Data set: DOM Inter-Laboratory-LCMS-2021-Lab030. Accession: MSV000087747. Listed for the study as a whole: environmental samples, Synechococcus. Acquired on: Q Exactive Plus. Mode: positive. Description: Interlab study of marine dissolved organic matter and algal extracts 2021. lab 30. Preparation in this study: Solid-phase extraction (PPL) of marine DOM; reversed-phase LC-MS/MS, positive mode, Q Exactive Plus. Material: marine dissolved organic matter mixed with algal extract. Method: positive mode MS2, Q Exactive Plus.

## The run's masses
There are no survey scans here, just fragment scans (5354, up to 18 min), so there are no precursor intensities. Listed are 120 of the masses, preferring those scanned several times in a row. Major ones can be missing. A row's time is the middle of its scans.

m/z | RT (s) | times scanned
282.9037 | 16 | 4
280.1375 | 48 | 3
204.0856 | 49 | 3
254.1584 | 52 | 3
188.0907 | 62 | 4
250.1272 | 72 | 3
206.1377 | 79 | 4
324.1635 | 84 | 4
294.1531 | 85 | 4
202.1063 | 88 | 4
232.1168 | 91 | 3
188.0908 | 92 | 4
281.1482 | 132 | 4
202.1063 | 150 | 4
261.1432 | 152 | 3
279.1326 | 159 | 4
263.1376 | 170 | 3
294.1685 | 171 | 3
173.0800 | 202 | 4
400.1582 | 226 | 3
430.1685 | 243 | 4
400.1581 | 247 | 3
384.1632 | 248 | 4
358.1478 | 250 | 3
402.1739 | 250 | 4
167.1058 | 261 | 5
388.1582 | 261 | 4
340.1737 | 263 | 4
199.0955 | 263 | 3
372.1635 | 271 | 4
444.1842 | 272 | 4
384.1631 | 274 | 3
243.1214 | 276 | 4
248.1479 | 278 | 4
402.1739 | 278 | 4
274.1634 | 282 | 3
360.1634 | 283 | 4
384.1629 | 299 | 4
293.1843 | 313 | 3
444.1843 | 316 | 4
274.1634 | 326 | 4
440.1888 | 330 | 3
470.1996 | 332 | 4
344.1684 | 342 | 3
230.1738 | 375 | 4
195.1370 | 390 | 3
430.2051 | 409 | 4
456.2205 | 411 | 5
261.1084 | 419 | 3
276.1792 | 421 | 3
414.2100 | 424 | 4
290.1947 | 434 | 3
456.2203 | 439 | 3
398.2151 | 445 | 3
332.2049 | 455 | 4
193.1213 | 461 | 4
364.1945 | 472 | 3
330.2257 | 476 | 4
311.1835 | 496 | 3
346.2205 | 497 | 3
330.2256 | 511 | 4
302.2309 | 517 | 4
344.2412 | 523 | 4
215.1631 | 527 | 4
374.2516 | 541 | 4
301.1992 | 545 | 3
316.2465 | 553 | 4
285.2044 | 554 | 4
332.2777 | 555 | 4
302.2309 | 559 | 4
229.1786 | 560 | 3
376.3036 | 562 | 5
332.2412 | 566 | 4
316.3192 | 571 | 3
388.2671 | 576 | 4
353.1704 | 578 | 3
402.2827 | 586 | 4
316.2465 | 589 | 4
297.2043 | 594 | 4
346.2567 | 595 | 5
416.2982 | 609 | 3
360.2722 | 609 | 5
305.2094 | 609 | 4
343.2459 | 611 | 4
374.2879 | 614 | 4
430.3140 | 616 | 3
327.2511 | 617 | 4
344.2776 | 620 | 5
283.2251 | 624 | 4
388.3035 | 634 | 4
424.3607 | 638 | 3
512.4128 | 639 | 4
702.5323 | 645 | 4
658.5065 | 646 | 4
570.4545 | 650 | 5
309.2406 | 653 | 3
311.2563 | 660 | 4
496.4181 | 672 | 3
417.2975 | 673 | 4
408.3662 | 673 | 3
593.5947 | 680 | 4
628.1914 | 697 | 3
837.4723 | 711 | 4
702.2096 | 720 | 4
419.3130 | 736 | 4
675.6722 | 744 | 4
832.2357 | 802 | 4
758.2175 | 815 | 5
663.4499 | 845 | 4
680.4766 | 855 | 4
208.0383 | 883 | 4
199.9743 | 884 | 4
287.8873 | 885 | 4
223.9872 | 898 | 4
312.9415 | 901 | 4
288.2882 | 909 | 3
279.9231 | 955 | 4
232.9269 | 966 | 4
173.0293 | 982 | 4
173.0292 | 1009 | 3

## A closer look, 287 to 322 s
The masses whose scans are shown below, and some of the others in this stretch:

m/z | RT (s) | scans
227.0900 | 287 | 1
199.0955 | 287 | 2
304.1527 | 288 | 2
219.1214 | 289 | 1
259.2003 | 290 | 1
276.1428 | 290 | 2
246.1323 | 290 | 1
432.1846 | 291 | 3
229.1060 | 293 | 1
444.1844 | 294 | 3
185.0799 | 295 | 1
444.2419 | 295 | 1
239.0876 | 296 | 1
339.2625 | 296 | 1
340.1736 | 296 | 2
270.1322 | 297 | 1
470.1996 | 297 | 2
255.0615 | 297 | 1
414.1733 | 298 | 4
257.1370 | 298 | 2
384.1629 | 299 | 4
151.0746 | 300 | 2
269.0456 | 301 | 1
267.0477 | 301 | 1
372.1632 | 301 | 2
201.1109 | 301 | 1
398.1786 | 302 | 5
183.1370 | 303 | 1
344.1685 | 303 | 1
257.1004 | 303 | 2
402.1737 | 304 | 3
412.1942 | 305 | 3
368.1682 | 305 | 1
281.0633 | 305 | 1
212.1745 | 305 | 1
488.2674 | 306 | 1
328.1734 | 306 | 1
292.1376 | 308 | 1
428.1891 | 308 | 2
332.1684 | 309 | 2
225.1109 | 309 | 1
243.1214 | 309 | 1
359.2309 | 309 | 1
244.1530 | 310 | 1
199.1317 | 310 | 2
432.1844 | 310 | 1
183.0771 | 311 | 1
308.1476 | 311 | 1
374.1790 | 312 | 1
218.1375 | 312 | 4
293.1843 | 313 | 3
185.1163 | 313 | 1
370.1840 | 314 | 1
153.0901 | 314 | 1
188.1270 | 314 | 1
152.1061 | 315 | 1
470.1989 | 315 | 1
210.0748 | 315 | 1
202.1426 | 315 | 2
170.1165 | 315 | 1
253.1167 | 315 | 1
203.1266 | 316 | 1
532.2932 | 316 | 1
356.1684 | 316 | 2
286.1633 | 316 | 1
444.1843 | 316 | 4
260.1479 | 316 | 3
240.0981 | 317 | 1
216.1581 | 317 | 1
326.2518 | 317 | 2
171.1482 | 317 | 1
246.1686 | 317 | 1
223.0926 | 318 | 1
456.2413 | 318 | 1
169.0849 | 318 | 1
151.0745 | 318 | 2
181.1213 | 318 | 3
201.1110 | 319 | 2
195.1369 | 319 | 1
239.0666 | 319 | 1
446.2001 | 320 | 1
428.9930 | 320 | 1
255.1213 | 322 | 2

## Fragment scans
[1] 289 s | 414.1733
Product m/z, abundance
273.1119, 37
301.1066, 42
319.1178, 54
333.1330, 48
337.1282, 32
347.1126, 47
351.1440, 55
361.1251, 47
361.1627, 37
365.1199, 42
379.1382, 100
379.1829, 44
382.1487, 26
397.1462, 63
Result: Composition C19H28NO9+; not identified further.

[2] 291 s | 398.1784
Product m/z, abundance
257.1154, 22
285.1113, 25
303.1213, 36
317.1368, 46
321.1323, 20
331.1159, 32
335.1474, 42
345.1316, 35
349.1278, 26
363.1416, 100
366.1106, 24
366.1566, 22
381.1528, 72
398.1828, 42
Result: Composition C19H28NO8+; not identified further. (p = 1.00).
Assigned peaks:
257.1154 C16H17O3+
285.1113 C17H17O4+
303.1213 C17H19O5+
317.1368 C18H21O5+
321.1323 C17H21O6+ (loss of C2H7NO2)
331.1159 C18H19O6+
335.1474 C18H23O6+ (loss of CH5NO2)
345.1316 C19H21O6+ (loss of 2 H2O + NH3)
363.1416 C19H23O7+ (loss of H2O + NH3)
381.1528 C19H25O8+ (loss of NH3)
398.1828 C19H28NO8+ precursor

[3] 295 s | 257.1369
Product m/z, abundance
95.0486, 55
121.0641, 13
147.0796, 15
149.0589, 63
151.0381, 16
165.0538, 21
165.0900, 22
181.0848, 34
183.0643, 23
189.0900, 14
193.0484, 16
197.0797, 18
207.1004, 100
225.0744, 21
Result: Ion C13H21O5+, likely [M+H]+ of C13H20O5; structure open. (p = 0.91).
Assigned peaks:
95.0486 C6H7O+
121.0641 C8H9O+
147.0796 C10H11O+
165.0900 C10H13O2+ (loss of C3H8O3)
181.0848 C10H13O3+ (loss of C3H8O2)
183.0643 C9H11O4+ (loss of C4H10O)
189.0900 C12H13O2+
197.0797 C10H13O4+ (loss of C3H8O)
207.1004 C12H15O3+

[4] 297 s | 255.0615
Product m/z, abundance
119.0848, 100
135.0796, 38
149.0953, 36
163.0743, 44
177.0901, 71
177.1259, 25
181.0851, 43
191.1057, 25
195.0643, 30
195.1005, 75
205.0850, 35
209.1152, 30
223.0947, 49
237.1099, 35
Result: Ion C10H16KO5+, likely [M+K]+ of C10H16O5; structure open. This ion alone may not settle the call. (p = 0.85).
Assigned peaks:
119.0848 C9H11+
135.0796 C9H11O+
163.0743 C10H11O2+
181.0851 C10H13O3+

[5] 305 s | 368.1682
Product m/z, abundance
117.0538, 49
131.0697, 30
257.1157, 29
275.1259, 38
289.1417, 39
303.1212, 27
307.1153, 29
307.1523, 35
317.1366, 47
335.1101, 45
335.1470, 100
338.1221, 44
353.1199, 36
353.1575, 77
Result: Ion formula probably C18H26NO7+. (p = 0.51).
Assigned peaks:
117.0538 C5H9O3+
131.0697 C6H11O3+
257.1157 C16H17O3+
275.1259 C16H19O4+ (loss of C2H7NO3)
289.1417 C17H21O4+ (loss of CH5NO3)
303.1212 C17H19O5+
307.1153 C16H19O6+ (loss of C2H7NO)
307.1523 C17H23O5+ (loss of CH3NO2)
338.1221 C16H20NO7+ (loss of C2H6)

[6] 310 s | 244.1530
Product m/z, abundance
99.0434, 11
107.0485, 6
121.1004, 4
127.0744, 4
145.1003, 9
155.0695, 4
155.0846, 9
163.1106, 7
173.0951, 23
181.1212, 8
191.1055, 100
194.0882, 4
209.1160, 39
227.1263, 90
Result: Composition C12H22NO4+; not identified further. (p = 1.00).
Assigned peaks:
99.0434 C5H7O2+
107.0485 C7H7O+
121.1004 C9H13+
127.0744 C7H11O2+
145.1003 C11H13+
155.0695 C8H11O3+ (loss of C4H11NO)
155.0846 C12H11+
163.1106 C11H15O+
173.0951 C12H13O+
181.1212 C11H17O2+ (loss of CH5NO2)
191.1055 C12H15O2+ (loss of 2 H2O + NH3)
209.1160 C12H17O3+ (loss of H2O + NH3)
227.1263 C12H19O4+ (loss of NH3)

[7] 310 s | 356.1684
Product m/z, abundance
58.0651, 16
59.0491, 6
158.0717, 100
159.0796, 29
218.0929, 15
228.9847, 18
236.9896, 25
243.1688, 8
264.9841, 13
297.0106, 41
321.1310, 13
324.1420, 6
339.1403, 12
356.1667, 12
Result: Ion C17H26NO7+, likely [M+NH4]+ of C17H22O7; structure open. (p = 0.90).
Assigned peaks:
59.0491 C3H7O+
158.0717 C11H10O+•
159.0796 C11H11O+
218.0929 C13H14O3+•
321.1310 C17H21O6+ (loss of H2O + NH3)
324.1420 C16H22NO6+ (loss of CH4O)
356.1667 C17H26NO7+ precursor

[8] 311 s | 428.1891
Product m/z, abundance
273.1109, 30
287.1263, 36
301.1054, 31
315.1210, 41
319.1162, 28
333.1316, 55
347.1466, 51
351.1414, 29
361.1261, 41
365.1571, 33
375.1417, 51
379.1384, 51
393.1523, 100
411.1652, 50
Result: Ion C20H30NO9+, likely [M+NH4]+ of C20H26O9; structure open. (p = 0.97).
Assigned peaks:
287.1263 C17H19O4+
301.1054 C17H17O5+
315.1210 C18H19O5+
319.1162 C17H19O6+
333.1316 C18H21O6+
347.1466 C19H23O6+
351.1414 C18H23O7+ (loss of C2H7NO2)
361.1261 C19H21O7+
365.1571 C19H25O7+ (loss of CH5NO2)
375.1417 C20H23O7+ (loss of 2 H2O + NH3)
393.1523 C20H25O8+ (loss of H2O + NH3)

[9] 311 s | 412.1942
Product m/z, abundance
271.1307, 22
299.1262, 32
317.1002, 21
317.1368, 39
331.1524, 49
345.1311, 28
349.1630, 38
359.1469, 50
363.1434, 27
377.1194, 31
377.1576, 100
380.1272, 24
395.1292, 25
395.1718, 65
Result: Ion C20H30NO8+, likely [M+NH4]+ of C20H26O8; structure open. (p = 0.98).
Assigned peaks:
271.1307 C17H19O3+
299.1262 C18H19O4+
317.1002 C17H17O6+
317.1368 C18H21O5+
331.1524 C19H23O5+
345.1311 C19H21O6+
349.1630 C19H25O6+ (loss of CH5NO2)
359.1469 C20H23O6+ (loss of 2 H2O + NH3)
377.1576 C20H25O7+ (loss of H2O + NH3)

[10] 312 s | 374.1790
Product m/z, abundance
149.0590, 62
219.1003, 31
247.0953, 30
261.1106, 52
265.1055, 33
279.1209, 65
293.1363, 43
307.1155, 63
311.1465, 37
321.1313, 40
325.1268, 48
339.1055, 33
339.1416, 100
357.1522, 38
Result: Ion C17H28NO8+, likely [M+NH4]+ of C17H24O8; structure open. (p = 0.95).
Assigned peaks:
149.0590 C9H9O2+
247.0953 C14H15O4+
261.1106 C15H17O4+
265.1055 C14H17O5+
279.1209 C15H19O5+
293.1363 C16H21O5+
307.1155 C16H19O6+
311.1465 C16H23O6+ (loss of CH5NO2)
321.1313 C17H21O6+ (loss of 2 H2O + NH3)
325.1268 C16H21O7+
339.1416 C17H23O7+ (loss of H2O + NH3)
357.1522 C17H25O8+ (loss of NH3)

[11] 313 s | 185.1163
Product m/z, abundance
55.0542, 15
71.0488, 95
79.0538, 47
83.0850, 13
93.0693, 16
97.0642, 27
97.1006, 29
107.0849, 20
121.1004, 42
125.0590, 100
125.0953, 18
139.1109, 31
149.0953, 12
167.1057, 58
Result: Ion C10H17O3+, likely [M+H]+ of C10H16O3; structure open. (p = 0.84).
Assigned peaks:
55.0542 C4H7+
71.0488 C4H7O+
79.0538 C6H7+
83.0850 C6H11+
93.0693 C7H9+ (loss of C3H8O3)
97.0642 C6H9O+ (loss of C4H8O2)
97.1006 C7H13+ (loss of C3H4O3)
107.0849 C8H11+ (loss of C2H6O3)
121.1004 C9H13+ (loss of CH2O2 + H2O)
125.0590 C7H9O2+ (loss of C3H8O)
125.0953 C8H13O+ (loss of C2H4O2)
139.1109 C9H15O+ (loss of CH2O2)
149.0953 C10H13O+ (loss of 2 H2O)
167.1057 C10H15O2+ (loss of H2O)

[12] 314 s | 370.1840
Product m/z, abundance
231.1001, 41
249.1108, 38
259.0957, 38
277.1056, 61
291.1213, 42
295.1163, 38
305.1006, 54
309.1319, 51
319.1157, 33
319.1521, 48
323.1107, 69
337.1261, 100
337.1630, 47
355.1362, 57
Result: Composition C18H28NO7+; not identified further. A better scan would help confirm this. (p = 0.98).
Assigned peaks:
249.1108 C14H17O4+
259.0957 C15H15O4+
277.1056 C15H17O5+
291.1213 C16H19O5+
295.1163 C15H19O6+ (loss of C3H9NO)
309.1319 C16H21O6+ (loss of C2H7NO)

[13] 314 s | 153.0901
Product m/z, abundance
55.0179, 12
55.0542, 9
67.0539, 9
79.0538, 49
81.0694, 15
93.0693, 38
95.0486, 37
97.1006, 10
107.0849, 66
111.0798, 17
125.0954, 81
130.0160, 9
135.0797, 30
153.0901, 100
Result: Composition C9H13O2+; not identified further. (p = 1.00).
Assigned peaks:
55.0179 C3H3O+ (loss of C6H10O)
55.0542 C4H7+ (loss of C5H6O2)
67.0539 C5H7+ (loss of C4H6O2)
79.0538 C6H7+ (loss of C3H6O2)
81.0694 C6H9+ (loss of C3H4O2)
93.0693 C7H9+ (loss of C2H4O2)
95.0486 C6H7O+ (loss of C3H6O)
97.1006 C7H13+ (loss of C2O2)
107.0849 C8H11+ (loss of CH2O2)
111.0798 C7H11O+ (loss of C2H2O)
125.0954 C8H13O+ (loss of CO)
135.0797 C9H11O+ (loss of H2O)
153.0901 C9H13O2+ precursor

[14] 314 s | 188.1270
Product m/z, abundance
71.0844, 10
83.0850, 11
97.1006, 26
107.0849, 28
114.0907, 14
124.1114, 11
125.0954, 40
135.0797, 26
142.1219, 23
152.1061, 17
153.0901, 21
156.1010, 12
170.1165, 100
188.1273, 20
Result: Ion C9H18NO3+, likely [M+H]+ of C9H17NO3; structure open. (p = 0.97). Likely class: Fatty Acyls.
Assigned peaks:
71.0844 C5H11+
83.0850 C6H11+
97.1006 C7H13+ (loss of C2H5NO3)
107.0849 C8H11+
114.0907 C6H12NO+ (loss of C3H6O2)
124.1114 C8H14N+ (loss of CH2O2 + H2O)
125.0954 C8H13O+ (loss of CH5NO2)
135.0797 C9H11O+ (loss of 2 H2O + NH3)
142.1219 C8H16NO+ (loss of CH2O2)
152.1061 C9H14NO+ (loss of 2 H2O)
153.0901 C9H13O2+ (loss of H2O + NH3)
156.1010 C8H14NO2+ (loss of CH4O)
170.1165 C9H16NO2+ (loss of H2O)
188.1273 C9H18NO3+ precursor
Candidates for C9H17NO3 [M+H]+, with the chance of each:
9-amino-9-oxononanoic acid, NC(=O)CCCCCCCC(=O)O 0.32
8-amino-7-oxononanoic acid, CC(N)C(=O)CCCCCC(=O)O 0.07
8-amino-2-methyl-8-oxooctanoic acid, CC(CCCCCC(N)=O)C(=O)O 0.05
not listed 0.56

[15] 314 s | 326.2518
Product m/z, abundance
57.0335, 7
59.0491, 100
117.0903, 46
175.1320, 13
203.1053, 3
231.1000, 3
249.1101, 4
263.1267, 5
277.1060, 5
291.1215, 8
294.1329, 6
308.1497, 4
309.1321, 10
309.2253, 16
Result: [M+NH4]+ of C15H32O6; probably PPG (5), CC(O)COC(C)COC(C)COC(C)COC(C)CO or a near isomer. (p = 0.86). Likely class: Organooxygen compounds.
Assigned peaks:
57.0335 C3H5O+
59.0491 C3H7O+
117.0903 C6H13O2+
175.1320 C9H19O3+
309.2253 C15H33O6+ (loss of NH3)
Candidates for C15H32O6 [M+NH4]+, with the chance of each:
PPG (5), CC(O)COC(C)COC(C)COC(C)COC(C)CO 0.42
OCCCOCCCOCCCOCCCOCCCO 0.07
CC(O)COC(C)COCC(C)OCC(C)OCC(C)O 0.05
CC(O)COCC(C)OC(C)COCC(C)OC(C)CO 0.04
not listed 0.42

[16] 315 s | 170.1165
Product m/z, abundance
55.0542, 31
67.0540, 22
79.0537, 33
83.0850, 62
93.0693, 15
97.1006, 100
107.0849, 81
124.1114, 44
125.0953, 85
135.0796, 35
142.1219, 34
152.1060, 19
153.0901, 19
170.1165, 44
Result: Elutes with scan 14, and together they fit one molecule, C9H17NO3, as [M+H]+ there and [M+H-H2O]+ here. The ion is then C9H16NO2+.
Assigned peaks:
55.0542 C4H7+
67.0540 C5H7+
79.0537 C6H7+ (loss of C3H9NO2)
83.0850 C6H11+ (loss of C3H5NO2)
93.0693 C7H9+ (loss of C2H7NO2)
97.1006 C7H13+ (loss of C2H3NO2)
107.0849 C8H11+ (loss of CH5NO2)
124.1114 C8H14N+ (loss of CH2O2)
125.0953 C8H13O+ (loss of CH3NO)
135.0796 C9H11O+ (loss of H2O + NH3)
142.1219 C8H16NO+ (loss of CO)
152.1060 C9H14NO+ (loss of H2O)
153.0901 C9H13O2+ (loss of NH3)
170.1165 C9H16NO2+ precursor

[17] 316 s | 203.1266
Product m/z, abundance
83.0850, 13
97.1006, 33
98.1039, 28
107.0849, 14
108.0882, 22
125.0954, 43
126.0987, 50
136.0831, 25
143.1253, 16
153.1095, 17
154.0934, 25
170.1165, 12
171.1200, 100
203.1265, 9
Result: Composition C10H19O4+; not identified further. Some main peaks are unassigned, so the spectrum may be mixed.

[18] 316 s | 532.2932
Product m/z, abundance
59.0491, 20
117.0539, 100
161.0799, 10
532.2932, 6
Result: [M+NH4]+ of C22H42O13, probably COC(=O)COCCOCCOCCOCCOCCOCCOCCOCCOCC(=O)OC. (p = 0.74). Likely class: Carboxylic acids and derivatives.
Assigned peaks:
59.0491 C3H7O+
117.0539 C5H9O3+ (*CCOCC(=O)OC)
161.0799 C7H13O4+ (*CCOCCOCC(=O)OC)
532.2932 C22H46NO13+ precursor
Candidates for C22H42O13 [M+NH4]+, with the chance of each:
COC(=O)COCCOCCOCCOCCOCCOCCOCCOCCOCC(=O)OC 0.74
O=C(O)CCOCCOCCOCCOCCOCCOCCOCCOCCOCCC(=O)O 0.03
not listed 0.23

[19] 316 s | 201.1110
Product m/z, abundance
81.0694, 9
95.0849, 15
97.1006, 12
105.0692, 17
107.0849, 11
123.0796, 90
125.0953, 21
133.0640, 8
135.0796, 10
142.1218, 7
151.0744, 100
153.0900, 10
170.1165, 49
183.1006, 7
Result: Ion C10H17O4+, likely [M+H]+ of C10H16O4; structure open. (p = 0.96).
Assigned peaks:
81.0694 C6H9+
95.0849 C7H11+
97.1006 C7H13+
105.0692 C8H9+
107.0849 C8H11+ (loss of C2H6O4)
123.0796 C8H11O+ (loss of C2H6O3)
125.0953 C8H13O+ (loss of C2H4O3)
133.0640 C9H9O+
135.0796 C9H11O+
151.0744 C9H11O2+
153.0900 C9H13O2+ (loss of CH4O2)
183.1006 C10H15O3+ (loss of H2O)

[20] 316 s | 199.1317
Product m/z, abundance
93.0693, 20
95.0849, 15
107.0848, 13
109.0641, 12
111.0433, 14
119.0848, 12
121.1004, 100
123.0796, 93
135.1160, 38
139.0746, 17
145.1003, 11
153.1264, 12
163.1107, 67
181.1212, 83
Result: Composition C11H19O3+; not identified further. (p = 1.00).
Assigned peaks:
93.0693 C7H9+
95.0849 C7H11+
107.0848 C8H11+ (loss of C3H8O3)
109.0641 C7H9O+ (loss of C4H10O2)
111.0433 C6H7O2+ (loss of C5H12O)
119.0848 C9H11+
121.1004 C9H13+ (loss of C2H6O3)
123.0796 C8H11O+ (loss of C3H8O2)
135.1160 C10H15+ (loss of CH2O2 + H2O)
139.0746 C8H11O2+ (loss of C3H8O)
145.1003 C11H13+ (loss of 3 H2O)
153.1264 C10H17O+ (loss of CH2O2)
163.1107 C11H15O+ (loss of 2 H2O)
181.1212 C11H17O2+ (loss of H2O)

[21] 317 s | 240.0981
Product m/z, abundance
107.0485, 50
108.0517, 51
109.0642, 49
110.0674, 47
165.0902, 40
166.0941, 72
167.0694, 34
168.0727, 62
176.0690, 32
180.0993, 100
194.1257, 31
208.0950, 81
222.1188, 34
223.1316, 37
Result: Ion formula probably C10H19KNO3+. This ion alone may not settle the call.

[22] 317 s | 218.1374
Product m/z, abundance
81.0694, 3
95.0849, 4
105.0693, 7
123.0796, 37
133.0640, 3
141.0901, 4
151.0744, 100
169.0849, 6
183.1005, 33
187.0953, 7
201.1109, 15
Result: Composition C10H20NO4+; not identified further. (p = 1.00).
Assigned peaks:
105.0693 C8H9+
123.0796 C8H11O+
141.0901 C8H13O2+ (loss of C2H7NO2)
151.0744 C9H11O2+
169.0849 C9H13O3+
183.1005 C10H15O3+ (loss of H2O + NH3)
187.0953 C9H15O4+ (loss of CH5N)
201.1109 C10H17O4+ (loss of NH3)

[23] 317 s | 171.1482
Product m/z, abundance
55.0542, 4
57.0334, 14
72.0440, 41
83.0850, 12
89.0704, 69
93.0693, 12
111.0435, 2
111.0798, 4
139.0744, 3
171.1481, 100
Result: Ion C9H19N2O+, likely [M+H]+ of C9H18N2O; structure open. (p = 0.87).
Assigned peaks:
55.0542 C4H7+
57.0334 C3H5O+
72.0440 C3H6NO+ (loss of C6H13N)
83.0850 C6H11+ (loss of C3H8N2O)
89.0704 C3H9N2O+ (loss of C6H10)
93.0693 C7H9+
111.0798 C7H11O+ (loss of C2H8N2)
171.1481 C9H19N2O+ precursor
Candidates for C9H18N2O [M+H]+, with the chance of each:
3-Cyclohexyl-1,1-dimethylurea, CN(C)C(=O)NC1CCCCC1 0.27
not listed 0.73

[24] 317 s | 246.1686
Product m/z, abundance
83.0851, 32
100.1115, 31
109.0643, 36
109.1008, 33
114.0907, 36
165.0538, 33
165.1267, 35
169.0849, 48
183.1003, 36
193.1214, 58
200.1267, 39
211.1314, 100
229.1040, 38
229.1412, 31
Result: Composition C12H24NO4+; not identified further. (p = 1.00).
Assigned peaks:
83.0851 C6H11+
109.0643 C7H9O+
109.1008 C8H13+
165.1267 C11H17O+
169.0849 C9H13O3+
183.1003 C10H15O3+
193.1214 C12H17O2+ (loss of 2 H2O + NH3)
200.1267 C10H18NO3+ (loss of C2H6O)
211.1314 C12H19O3+ (loss of H2O + NH3)
229.1412 C12H21O4+ (loss of NH3)

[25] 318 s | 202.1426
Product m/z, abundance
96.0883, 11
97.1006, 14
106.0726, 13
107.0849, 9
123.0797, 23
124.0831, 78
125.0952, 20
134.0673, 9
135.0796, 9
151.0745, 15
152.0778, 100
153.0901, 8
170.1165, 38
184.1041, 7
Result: Ion C10H20NO3+, likely [M+H]+ of C10H19NO3; structure open. Some main peaks are unassigned, so the spectrum may be mixed.

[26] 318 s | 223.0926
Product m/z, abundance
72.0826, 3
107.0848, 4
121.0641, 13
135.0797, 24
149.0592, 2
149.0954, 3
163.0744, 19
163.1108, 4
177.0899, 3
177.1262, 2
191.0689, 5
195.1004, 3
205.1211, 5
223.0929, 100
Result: Appears at about the same time as scan 19, and together they fit one molecule, C10H16O4, as [M+H]+ there and [M+Na]+ here. That would make the ion C10H16NaO4+.
Assigned peaks:
107.0848 C8H11+
121.0641 C8H9O+
135.0797 C9H11O+
149.0592 C9H9O2+
149.0954 C10H13O+
163.0744 C10H11O2+
223.0929 C10H16NaO4+ precursor

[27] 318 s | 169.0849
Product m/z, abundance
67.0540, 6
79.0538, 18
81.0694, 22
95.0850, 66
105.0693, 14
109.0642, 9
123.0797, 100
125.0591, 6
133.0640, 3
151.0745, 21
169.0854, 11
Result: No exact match. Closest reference: Terrein, CCCC1CC(=O)C(=O)C1=O ([M+H]+ 155.0703), shifted by +14.0157 (+CH2). 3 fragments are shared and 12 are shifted. Formula C9H12O3, [M+H]+. Likely change: one more CH2 (methylated form or homolog). Treat the relationship as a lead only.
Assigned peaks:
67.0540 C5H7+
79.0538 C6H7+ (loss of C3H6O3)
81.0694 C6H9+ (loss of C3H4O3)
95.0850 C7H11+ (loss of C2H2O3)
105.0693 C8H9+ (loss of CH2O2 + H2O)
109.0642 C7H9O+ (loss of C2H4O2)
123.0797 C8H11O+ (loss of CH2O2)
125.0591 C7H9O2+ (loss of C2H4O)
133.0640 C9H9O+ (loss of 2 H2O)
151.0745 C9H11O2+ (loss of H2O)
169.0854 C9H13O3+ precursor

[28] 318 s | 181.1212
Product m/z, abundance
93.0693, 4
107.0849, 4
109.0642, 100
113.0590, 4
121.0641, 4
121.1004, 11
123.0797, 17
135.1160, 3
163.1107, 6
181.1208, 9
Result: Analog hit: 2-Methyl-5-(prop-1-en-2-yl)cyclohex-3-enone | C=C(C)C1C=CC(C)C(=O)C1 | [M+H]+ | delta +30.0106 | +CH2O. (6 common, 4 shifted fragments) Formula C11H16O2, [M+H]+. The formula is firmer than the structure.
Assigned peaks:
93.0693 C7H9+ (loss of C4H8O2)
107.0849 C8H11+ (loss of C3H6O2)
109.0642 C7H9O+ (loss of C4H8O)
121.0641 C8H9O+ (loss of C3H8O)
123.0797 C8H11O+ (loss of C3H6O)
163.1107 C11H15O+ (loss of H2O)
181.1208 C11H17O2+ precursor

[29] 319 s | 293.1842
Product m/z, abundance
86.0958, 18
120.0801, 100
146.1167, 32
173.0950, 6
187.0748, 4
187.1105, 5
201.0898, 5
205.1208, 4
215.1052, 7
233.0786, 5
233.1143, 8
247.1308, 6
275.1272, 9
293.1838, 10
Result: Tentatively COC(=O)C(CC(C)C)NC(=O)C(N)Cc1ccccc1 or a related isomer (C16H24N2O3, [M+H]+). (p = 0.51). Likely class: Carboxylic acids and derivatives.
Assigned peaks:
86.0958 C5H12N+
120.0801 C8H10N+
146.1167 C7H16NO2+
173.0950 C12H13O+
187.1105 C13H15O+
201.0898 C13H13O2+
205.1208 C13H17O2+ (loss of C3H8N2O)
215.1052 C14H15O2+
247.1308 C15H19O3+ (loss of CH6N2)
293.1838 C16H25N2O3+ precursor
Candidates for C16H24N2O3 [M+H]+, with the chance of each:
COC(=O)C(CC(C)C)NC(=O)C(N)Cc1ccccc1 0.36
not listed 0.64

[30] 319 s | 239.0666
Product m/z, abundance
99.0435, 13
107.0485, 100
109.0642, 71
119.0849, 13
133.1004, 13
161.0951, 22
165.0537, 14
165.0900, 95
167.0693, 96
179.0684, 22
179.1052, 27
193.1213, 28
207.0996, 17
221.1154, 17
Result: Comes out with scan 19, and together they fit one molecule, C10H16O4, as [M+H]+ there and [M+K]+ here. The ion is then C10H16KO4+.
Assigned peaks:
99.0435 C5H7O2+
107.0485 C7H7O+
109.0642 C7H9O+
119.0849 C9H11+
165.0900 C10H13O2+
167.0693 C9H11O3+

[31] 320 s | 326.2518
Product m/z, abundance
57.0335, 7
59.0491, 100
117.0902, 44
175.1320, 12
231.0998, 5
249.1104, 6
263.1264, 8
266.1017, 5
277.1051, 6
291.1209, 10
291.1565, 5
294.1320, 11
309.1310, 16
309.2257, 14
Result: [M+NH4]+ of C15H32O6; probably PPG (5), CC(O)COC(C)COC(C)COC(C)COC(C)CO or a near isomer. (p = 0.85). Likely class: Organooxygen compounds.
Assigned peaks:
57.0335 C3H5O+
59.0491 C3H7O+
117.0902 C6H13O2+
175.1320 C9H19O3+
309.2257 C15H33O6+ (loss of NH3)
Candidates for C15H32O6 [M+NH4]+, with the chance of each:
PPG (5), CC(O)COC(C)COC(C)COC(C)COC(C)CO 0.41
OCCCOCCCOCCCOCCCOCCCO 0.07
CC(O)COC(C)COCC(C)OCC(C)OCC(C)O 0.05
CC(O)COCC(C)OC(C)COCC(C)OC(C)CO 0.04
not listed 0.43

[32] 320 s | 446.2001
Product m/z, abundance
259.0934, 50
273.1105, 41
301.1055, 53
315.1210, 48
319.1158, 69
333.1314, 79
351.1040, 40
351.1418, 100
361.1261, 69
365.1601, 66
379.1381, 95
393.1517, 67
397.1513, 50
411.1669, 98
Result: Ion C20H32NO10+, likely [M+NH4]+ of C20H28O10; structure open. (p = 0.87).
Assigned peaks:
301.1055 C17H17O5+
315.1210 C18H19O5+
319.1158 C17H19O6+
333.1314 C18H21O6+
351.1418 C18H23O7+
361.1261 C19H21O7+
393.1517 C20H25O8+ (loss of 2 H2O + NH3)

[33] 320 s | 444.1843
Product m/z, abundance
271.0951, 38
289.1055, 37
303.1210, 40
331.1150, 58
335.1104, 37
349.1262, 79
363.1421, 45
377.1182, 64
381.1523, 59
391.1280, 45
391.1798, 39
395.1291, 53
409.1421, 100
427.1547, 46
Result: Ion C20H30NO10+, likely [M+NH4]+ of C20H26O10; structure open. (p = 0.94).
Assigned peaks:
303.1210 C17H19O5+
331.1150 C18H19O6+
335.1104 C17H19O7+
349.1262 C18H21O7+
363.1421 C19H23O7+
381.1523 C19H25O8+ (loss of CH5NO2)

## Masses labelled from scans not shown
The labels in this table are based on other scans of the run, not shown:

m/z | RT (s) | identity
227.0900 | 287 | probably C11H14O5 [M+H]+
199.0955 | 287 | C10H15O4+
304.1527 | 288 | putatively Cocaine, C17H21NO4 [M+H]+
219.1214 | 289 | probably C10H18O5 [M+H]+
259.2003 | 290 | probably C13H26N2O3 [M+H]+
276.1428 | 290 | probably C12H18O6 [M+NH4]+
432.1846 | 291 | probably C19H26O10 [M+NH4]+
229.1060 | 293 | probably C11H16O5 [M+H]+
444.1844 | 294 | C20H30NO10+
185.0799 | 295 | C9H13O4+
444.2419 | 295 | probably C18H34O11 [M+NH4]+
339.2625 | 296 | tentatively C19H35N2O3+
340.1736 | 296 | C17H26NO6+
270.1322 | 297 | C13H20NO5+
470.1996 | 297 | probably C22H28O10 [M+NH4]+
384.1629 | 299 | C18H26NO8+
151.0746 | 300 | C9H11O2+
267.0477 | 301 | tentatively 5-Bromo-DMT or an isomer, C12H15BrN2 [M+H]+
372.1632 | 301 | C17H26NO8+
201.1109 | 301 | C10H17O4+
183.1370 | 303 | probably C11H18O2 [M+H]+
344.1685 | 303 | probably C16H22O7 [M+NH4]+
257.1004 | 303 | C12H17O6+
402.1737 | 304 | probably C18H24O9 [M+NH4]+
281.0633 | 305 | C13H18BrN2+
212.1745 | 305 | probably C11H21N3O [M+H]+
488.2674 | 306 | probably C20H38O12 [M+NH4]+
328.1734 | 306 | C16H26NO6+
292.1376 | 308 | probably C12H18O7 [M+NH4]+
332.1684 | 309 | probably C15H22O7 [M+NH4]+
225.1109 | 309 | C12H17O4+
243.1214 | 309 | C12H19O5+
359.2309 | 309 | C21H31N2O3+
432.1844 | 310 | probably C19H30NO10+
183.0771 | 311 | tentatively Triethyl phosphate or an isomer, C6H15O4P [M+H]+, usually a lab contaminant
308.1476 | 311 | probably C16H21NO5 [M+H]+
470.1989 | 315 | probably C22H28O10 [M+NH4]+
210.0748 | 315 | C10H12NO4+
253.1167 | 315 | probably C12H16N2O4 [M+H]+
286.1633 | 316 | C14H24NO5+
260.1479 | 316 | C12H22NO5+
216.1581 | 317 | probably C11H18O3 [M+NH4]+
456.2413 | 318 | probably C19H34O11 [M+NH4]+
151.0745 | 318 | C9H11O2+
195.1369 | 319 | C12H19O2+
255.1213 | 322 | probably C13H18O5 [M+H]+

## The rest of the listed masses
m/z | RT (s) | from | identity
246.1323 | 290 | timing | probably [M+NH4]+ of the molecule that gives 229.1060 (C11H16O5)
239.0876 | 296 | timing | probably [M+Na]+ of the molecule that gives 255.0615 (C10H16O5)
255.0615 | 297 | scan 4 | probably C10H16O5 [M+K]+
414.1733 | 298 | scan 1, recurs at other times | probably C19H28NO9+ (perhaps background, or a peak's tail)
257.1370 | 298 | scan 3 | probably C13H20O5 [M+H]+
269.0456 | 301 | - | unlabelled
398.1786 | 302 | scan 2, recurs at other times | C19H28NO8+ (perhaps background, or a peak's tail)
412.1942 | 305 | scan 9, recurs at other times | probably C20H26O8 [M+NH4]+ (perhaps background, or a peak's tail)
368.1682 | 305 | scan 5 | tentatively C18H26NO7+
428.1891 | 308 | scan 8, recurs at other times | probably C20H26O9 [M+NH4]+ (perhaps background, or a peak's tail)
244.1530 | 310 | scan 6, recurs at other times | C12H22NO4+ (perhaps background, or a peak's tail)
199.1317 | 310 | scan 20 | C11H19O3+
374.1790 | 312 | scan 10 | probably C17H24O8 [M+NH4]+
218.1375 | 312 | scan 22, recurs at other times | C10H20NO4+ (perhaps background, or a peak's tail)
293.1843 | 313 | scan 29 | tentatively COC(=O)C(CC(C)C)NC(=O)C(N)Cc1ccccc1 or an isomer, C16H24N2O3 [M+H]+
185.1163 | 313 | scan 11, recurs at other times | probably C10H16O3 [M+H]+ (perhaps background, or a peak's tail)
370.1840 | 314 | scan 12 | probably C18H28NO7+
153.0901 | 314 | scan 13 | C9H13O2+
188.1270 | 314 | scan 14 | probably C9H17NO3 [M+H]+
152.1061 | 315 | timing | probably [M+H-2H2O]+ of the molecule that gives 188.1270 (C9H17NO3)
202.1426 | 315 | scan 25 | probably C10H19NO3 [M+H]+ (the spectrum may be mixed)
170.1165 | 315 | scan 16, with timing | probably [M+H-H2O]+ of the molecule that gives 188.1270 (C9H17NO3)
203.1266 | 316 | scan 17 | probably C10H19O4+ (the spectrum may be mixed)
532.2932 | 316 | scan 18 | likely COC(=O)COCCOCCOCCOCCOCCOCCOCCOCCOCC(=O)OC, C22H42O13 [M+NH4]+, usually a lab contaminant
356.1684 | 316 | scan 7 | probably C17H22O7 [M+NH4]+
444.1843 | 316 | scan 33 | probably C20H26O10 [M+NH4]+
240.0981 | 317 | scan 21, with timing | probably [M+K]+ of the molecule that gives 202.1426 (C10H19NO3)
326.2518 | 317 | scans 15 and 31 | likely PPG (5) or an isomer, C15H32O6 [M+NH4]+, usually a lab contaminant
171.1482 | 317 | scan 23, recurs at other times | probably C9H18N2O [M+H]+ (perhaps background, or a peak's tail)
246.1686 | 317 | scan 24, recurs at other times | C12H24NO4+ (perhaps background, or a peak's tail)
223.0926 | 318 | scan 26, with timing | probably [M+Na]+ of the molecule that gives 201.1110 (C10H16O4)
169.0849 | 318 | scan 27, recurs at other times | probably C9H12O3 [M+H]+ (perhaps background, or a peak's tail)
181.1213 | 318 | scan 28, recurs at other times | probably C11H16O2 [M+H]+ (perhaps background, or a peak's tail)
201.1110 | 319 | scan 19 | probably C10H16O4 [M+H]+
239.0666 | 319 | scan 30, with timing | probably [M+K]+ of the molecule that gives 201.1110 (C10H16O4)
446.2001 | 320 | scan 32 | probably C20H28O10 [M+NH4]+
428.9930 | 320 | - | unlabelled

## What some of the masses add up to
- At 293 s, 2 masses probably come from one molecule, C11H16O5: 229.1060 [M+H]+ and 246.1323 [M+NH4]+.
- At 297 s, 2 masses probably come from one molecule, C10H16O5: 255.0615 [M+K]+ and 239.0876 [M+Na]+.
- At 314 s, 3 masses probably come from one molecule, C9H17NO3: 188.1270 [M+H]+, 170.1165 [M+H-H2O]+ and 152.1061 [M+H-2H2O]+.
- At 315 s, 2 masses probably come from one molecule, C10H19NO3: 202.1426 [M+H]+ and 240.0981 [M+K]+.
- At 319 s, 3 masses probably come from one molecule, C10H16O4: 201.1110 [M+H]+, 223.0926 [M+Na]+ and 239.0666 [M+K]+.